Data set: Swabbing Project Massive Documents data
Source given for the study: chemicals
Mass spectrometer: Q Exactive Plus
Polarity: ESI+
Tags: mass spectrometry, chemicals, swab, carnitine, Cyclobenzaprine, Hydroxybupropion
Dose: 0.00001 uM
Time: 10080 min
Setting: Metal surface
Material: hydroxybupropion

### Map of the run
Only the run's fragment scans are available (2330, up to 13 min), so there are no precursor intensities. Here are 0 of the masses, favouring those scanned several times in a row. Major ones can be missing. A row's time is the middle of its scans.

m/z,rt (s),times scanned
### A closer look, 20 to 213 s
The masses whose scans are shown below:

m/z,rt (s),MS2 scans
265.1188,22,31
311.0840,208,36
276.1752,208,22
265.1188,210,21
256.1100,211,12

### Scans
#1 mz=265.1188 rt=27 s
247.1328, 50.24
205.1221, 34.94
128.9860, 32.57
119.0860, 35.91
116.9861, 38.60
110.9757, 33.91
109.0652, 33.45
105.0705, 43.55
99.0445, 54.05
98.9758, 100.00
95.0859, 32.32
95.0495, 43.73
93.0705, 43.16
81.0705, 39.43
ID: The ion is C13H17N2O4+. This scan alone may not settle the call.
Peaks:
- m/z 81.0705 C6H9+
- m/z 93.0705 C7H9+
- m/z 95.0495 C6H7O+
- m/z 95.0859 C7H11+
- m/z 99.0445 C5H7O2+
- m/z 105.0705 C8H9+
- m/z 109.0652 C7H9O+
- m/z 119.0860 C9H11+

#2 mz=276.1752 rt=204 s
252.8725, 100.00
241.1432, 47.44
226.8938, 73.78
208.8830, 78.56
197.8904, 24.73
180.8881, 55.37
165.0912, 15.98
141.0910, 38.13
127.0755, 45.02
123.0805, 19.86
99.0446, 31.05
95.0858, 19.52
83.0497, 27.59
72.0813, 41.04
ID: Fragments with one fitting formula: 95.0858 C7H11+, 83.0497 C5H7O+, 72.0813 C4H10N+.

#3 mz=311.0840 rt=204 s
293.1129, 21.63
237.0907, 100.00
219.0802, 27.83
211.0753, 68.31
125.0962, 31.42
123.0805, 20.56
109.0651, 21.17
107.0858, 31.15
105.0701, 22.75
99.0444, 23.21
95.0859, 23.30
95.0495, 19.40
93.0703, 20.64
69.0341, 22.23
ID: Formula candidates: C18H16O3P+, score 0.41; C19H16ClO2+, score 0.40. Fragments with one fitting formula: 107.0858 C8H11+, 105.0701 C8H9+, 95.0859 C7H11+, 93.0703 C7H9+, 69.0341 C4H5O+.

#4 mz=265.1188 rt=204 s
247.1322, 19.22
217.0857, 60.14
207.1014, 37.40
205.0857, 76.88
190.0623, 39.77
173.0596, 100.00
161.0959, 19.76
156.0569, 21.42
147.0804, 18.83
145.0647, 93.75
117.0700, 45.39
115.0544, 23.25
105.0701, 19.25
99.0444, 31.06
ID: Tentative composition C13H17N2O4+.
Peaks:
- m/z 99.0444 C5H7O2+
- m/z 105.0701 C8H9+
- m/z 115.0544 C9H7+
- m/z 117.0700 C9H9+
- m/z 145.0647 C10H9O+
- m/z 147.0804 C10H11O+
- m/z 156.0569 C11H8O+•
- m/z 161.0959 C11H13O+
- m/z 173.0596 C11H9O2+ (C2H8N2O2 lost)
- m/z 190.0623 C11H10O3+•
- m/z 205.0857 C12H13O3+ (CH4N2O lost)
- m/z 207.1014 C12H15O3+ (CH2N2O lost)

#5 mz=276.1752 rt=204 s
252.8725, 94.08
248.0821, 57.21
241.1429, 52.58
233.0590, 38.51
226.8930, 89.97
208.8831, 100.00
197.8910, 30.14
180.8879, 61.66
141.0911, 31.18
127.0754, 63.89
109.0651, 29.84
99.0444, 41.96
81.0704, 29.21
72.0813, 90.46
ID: Fragments with one fitting formula: 81.0704 C6H9+, 72.0813 C4H10N+.

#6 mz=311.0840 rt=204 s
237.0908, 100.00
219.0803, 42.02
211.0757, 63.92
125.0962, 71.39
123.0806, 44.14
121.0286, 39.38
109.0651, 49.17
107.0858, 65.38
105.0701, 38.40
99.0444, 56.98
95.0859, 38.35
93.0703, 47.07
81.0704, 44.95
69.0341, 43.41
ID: Formula candidates: C18H16O3P+, score 0.43; C19H16ClO2+, score 0.41. Fragments with one fitting formula: 107.0858 C8H11+, 105.0701 C8H9+, 95.0859 C7H11+, 93.0703 C7H9+, 81.0704 C6H9+, 69.0341 C4H5O+.

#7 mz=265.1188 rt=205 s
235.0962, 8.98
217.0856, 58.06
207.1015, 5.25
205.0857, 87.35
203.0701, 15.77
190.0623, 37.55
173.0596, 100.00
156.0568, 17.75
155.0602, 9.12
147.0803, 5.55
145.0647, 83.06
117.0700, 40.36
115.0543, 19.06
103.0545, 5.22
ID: Likely formula C13H16N2O4 ([M+H]+, ion C13H17N2O4+).
Peaks:
- m/z 103.0545 C8H7+
- m/z 115.0543 C9H7+
- m/z 117.0700 C9H9+
- m/z 145.0647 C10H9O+
- m/z 147.0803 C10H11O+
- m/z 155.0602 C10H7N2+
- m/z 156.0568 C11H8O+•
- m/z 173.0596 C11H9O2+ (C2H8N2O2 lost)
- m/z 190.0623 C11H10O3+•
- m/z 203.0701 C12H11O3+ (CH6N2O lost)
- m/z 205.0857 C12H13O3+ (CH4N2O lost)
- m/z 207.1015 C12H15O3+ (CH2N2O lost)

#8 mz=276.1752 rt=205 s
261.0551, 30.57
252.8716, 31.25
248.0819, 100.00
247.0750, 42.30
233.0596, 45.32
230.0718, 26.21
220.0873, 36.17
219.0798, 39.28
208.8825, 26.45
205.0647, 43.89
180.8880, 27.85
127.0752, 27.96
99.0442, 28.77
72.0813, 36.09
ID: Fragments with one fitting formula: 72.0813 C4H10N+.

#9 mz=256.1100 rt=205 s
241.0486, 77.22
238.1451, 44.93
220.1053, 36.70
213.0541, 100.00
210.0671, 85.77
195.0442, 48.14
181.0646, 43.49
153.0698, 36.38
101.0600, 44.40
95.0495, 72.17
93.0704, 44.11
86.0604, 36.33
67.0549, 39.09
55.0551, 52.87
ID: Likely formula C13H18ClNO2 ([M+H]+, ion C13H19ClNO2+). This scan alone may not settle the call.
Peaks:
- m/z 55.0551 C4H7+
- m/z 67.0549 C5H7+
- m/z 86.0604 C4H8NO+
- m/z 93.0704 C7H9+
- m/z 95.0495 C6H7O+
- m/z 101.0600 C5H9O2+
- m/z 181.0646 C10H12ClN+•
- m/z 195.0442 C10H10ClNO+•
- m/z 210.0671 C11H13ClNO+ (C2H6O lost)
- m/z 213.0541 C10H12ClNO2+•
Candidates for C13H18ClNO2 [M+H]+, with the chance of each:
- 0.10 hydroxybupropion, CC(NC(C)(C)CO)C(=O)c1cccc(Cl)c1
- 0.09 Radafaxine, CC1NC(C)(C)COC1(O)c1cccc(Cl)c1
- 0.81 not listed

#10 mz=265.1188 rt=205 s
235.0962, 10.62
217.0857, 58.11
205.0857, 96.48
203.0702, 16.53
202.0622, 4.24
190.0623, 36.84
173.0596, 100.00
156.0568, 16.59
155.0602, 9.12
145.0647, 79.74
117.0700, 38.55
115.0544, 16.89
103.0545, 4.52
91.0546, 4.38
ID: Likely formula C13H16N2O4 ([M+H]+, ion C13H17N2O4+).
Peaks:
- m/z 91.0546 C7H7+
- m/z 103.0545 C8H7+
- m/z 115.0544 C9H7+
- m/z 117.0700 C9H9+
- m/z 145.0647 C10H9O+
- m/z 155.0602 C10H7N2+
- m/z 156.0568 C11H8O+•
- m/z 173.0596 C11H9O2+ (C2H8N2O2 lost)
- m/z 190.0623 C11H10O3+•
- m/z 203.0702 C12H11O3+ (CH6N2O lost)
- m/z 205.0857 C12H13O3+ (CH4N2O lost)

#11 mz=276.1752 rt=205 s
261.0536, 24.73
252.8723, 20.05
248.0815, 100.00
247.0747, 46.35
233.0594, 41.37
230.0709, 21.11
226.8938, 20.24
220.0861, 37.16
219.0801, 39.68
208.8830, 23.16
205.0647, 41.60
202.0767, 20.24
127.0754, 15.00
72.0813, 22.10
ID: Fragments with one fitting formula: 72.0813 C4H10N+.

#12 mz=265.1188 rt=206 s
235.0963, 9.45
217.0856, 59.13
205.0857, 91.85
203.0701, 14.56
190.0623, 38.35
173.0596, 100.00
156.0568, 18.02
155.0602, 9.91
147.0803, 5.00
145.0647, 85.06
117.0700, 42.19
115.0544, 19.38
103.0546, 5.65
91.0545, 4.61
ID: Likely formula C13H16N2O4 ([M+H]+, ion C13H17N2O4+).
Peaks:
- m/z 91.0545 C7H7+
- m/z 103.0546 C8H7+
- m/z 115.0544 C9H7+
- m/z 117.0700 C9H9+
- m/z 145.0647 C10H9O+
- m/z 147.0803 C10H11O+
- m/z 155.0602 C10H7N2+
- m/z 156.0568 C11H8O+•
- m/z 173.0596 C11H9O2+ (C2H8N2O2 lost)
- m/z 190.0623 C11H10O3+•
- m/z 203.0701 C12H11O3+ (CH6N2O lost)
- m/z 205.0857 C12H13O3+ (CH4N2O lost)

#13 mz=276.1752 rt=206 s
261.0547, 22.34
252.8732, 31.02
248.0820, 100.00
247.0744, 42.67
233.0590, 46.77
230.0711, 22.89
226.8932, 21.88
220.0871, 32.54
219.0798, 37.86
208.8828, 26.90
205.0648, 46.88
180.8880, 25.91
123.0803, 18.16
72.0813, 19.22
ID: Fragments with one fitting formula: 72.0813 C4H10N+.

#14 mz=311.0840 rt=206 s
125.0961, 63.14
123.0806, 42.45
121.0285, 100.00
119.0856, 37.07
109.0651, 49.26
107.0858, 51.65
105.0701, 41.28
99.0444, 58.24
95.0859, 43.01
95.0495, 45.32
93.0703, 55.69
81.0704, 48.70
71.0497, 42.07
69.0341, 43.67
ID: Formula candidates: C18H16O3P+, score 0.45; C19H16ClO2+, score 0.42. Fragments with one fitting formula: 119.0856 C9H11+, 107.0858 C8H11+, 105.0701 C8H9+, 95.0859 C7H11+, 93.0703 C7H9+, 81.0704 C6H9+, 71.0497 C4H7O+, 69.0341 C4H5O+.

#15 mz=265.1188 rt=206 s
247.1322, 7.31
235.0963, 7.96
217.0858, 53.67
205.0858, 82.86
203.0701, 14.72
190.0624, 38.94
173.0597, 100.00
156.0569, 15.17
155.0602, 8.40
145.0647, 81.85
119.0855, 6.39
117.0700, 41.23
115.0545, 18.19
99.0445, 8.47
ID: Likely formula C13H16N2O4 ([M+H]+, ion C13H17N2O4+).
Peaks:
- m/z 99.0445 C5H7O2+
- m/z 115.0545 C9H7+
- m/z 117.0700 C9H9+
- m/z 119.0855 C9H11+
- m/z 145.0647 C10H9O+
- m/z 155.0602 C10H7N2+
- m/z 156.0569 C11H8O+•
- m/z 173.0597 C11H9O2+ (C2H8N2O2 lost)
- m/z 190.0624 C11H10O3+•
- m/z 203.0701 C12H11O3+ (CH6N2O lost)
- m/z 205.0858 C12H13O3+ (CH4N2O lost)

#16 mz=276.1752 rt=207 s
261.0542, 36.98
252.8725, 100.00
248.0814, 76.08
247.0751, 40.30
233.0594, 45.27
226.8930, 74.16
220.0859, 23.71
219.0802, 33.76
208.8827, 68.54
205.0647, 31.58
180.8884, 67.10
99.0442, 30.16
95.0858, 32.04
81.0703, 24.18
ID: Fragments with one fitting formula: 95.0858 C7H11+, 81.0703 C6H9+.

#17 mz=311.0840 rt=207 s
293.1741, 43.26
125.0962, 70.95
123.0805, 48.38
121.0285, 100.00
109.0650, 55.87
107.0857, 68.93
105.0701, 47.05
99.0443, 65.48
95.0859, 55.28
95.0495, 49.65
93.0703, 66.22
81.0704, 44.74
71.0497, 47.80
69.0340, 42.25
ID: Formula candidates: C18H16O3P+, score 0.45; C19H16ClO2+, score 0.42. Fragments with one fitting formula: 107.0857 C8H11+, 105.0701 C8H9+, 95.0859 C7H11+, 93.0703 C7H9+, 81.0704 C6H9+, 71.0497 C4H7O+, 69.0340 C4H5O+.

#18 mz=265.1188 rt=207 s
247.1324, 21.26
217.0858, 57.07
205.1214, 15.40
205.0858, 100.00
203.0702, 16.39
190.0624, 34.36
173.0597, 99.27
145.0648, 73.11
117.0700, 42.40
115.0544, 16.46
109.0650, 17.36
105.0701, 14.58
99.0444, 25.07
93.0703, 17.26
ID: Tentative composition C13H17N2O4+.
Peaks:
- m/z 93.0703 C7H9+
- m/z 99.0444 C5H7O2+
- m/z 105.0701 C8H9+
- m/z 109.0650 C7H9O+
- m/z 115.0544 C9H7+
- m/z 117.0700 C9H9+
- m/z 145.0648 C10H9O+
- m/z 173.0597 C11H9O2+ (C2H8N2O2 lost)
- m/z 190.0624 C11H10O3+•
- m/z 203.0702 C12H11O3+ (CH6N2O lost)
- m/z 205.0858 C12H13O3+ (CH4N2O lost)

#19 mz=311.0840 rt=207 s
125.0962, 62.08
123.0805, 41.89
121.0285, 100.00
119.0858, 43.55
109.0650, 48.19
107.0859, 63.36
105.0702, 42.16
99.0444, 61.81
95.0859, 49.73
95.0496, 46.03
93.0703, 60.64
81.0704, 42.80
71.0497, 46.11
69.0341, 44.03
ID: Formula candidates: C18H16O3P+, score 0.41; C19H16ClO2+, score 0.39. Fragments with one fitting formula: 119.0858 C9H11+, 107.0859 C8H11+, 105.0702 C8H9+, 95.0859 C7H11+, 93.0703 C7H9+, 81.0704 C6H9+, 71.0497 C4H7O+, 69.0341 C4H5O+.

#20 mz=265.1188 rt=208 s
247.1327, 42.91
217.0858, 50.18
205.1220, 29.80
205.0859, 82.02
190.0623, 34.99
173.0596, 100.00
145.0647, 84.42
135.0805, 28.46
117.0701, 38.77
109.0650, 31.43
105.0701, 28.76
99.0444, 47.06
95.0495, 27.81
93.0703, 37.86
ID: Tentative composition C13H17N2O4+.
Peaks:
- m/z 93.0703 C7H9+
- m/z 95.0495 C6H7O+
- m/z 99.0444 C5H7O2+
- m/z 105.0701 C8H9+
- m/z 109.0650 C7H9O+
- m/z 117.0701 C9H9+
- m/z 135.0805 C9H11O+
- m/z 145.0647 C10H9O+
- m/z 173.0596 C11H9O2+ (C2H8N2O2 lost)
- m/z 190.0623 C11H10O3+•
- m/z 205.0859 C12H13O3+ (CH4N2O lost)

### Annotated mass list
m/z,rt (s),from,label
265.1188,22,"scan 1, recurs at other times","probably C13H17N2O4+ (perhaps background, or a peak's tail)"
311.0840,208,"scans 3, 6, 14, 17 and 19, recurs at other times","no label (perhaps background, or a peak's tail)"
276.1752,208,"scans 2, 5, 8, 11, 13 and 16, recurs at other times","no label (perhaps background, or a peak's tail)"
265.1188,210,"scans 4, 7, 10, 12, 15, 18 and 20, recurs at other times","probably C13H16N2O4 [M+H]+ (perhaps background, or a peak's tail)"
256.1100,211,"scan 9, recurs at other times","probably C13H18ClNO2 [M+H]+ (perhaps background, or a peak's tail)"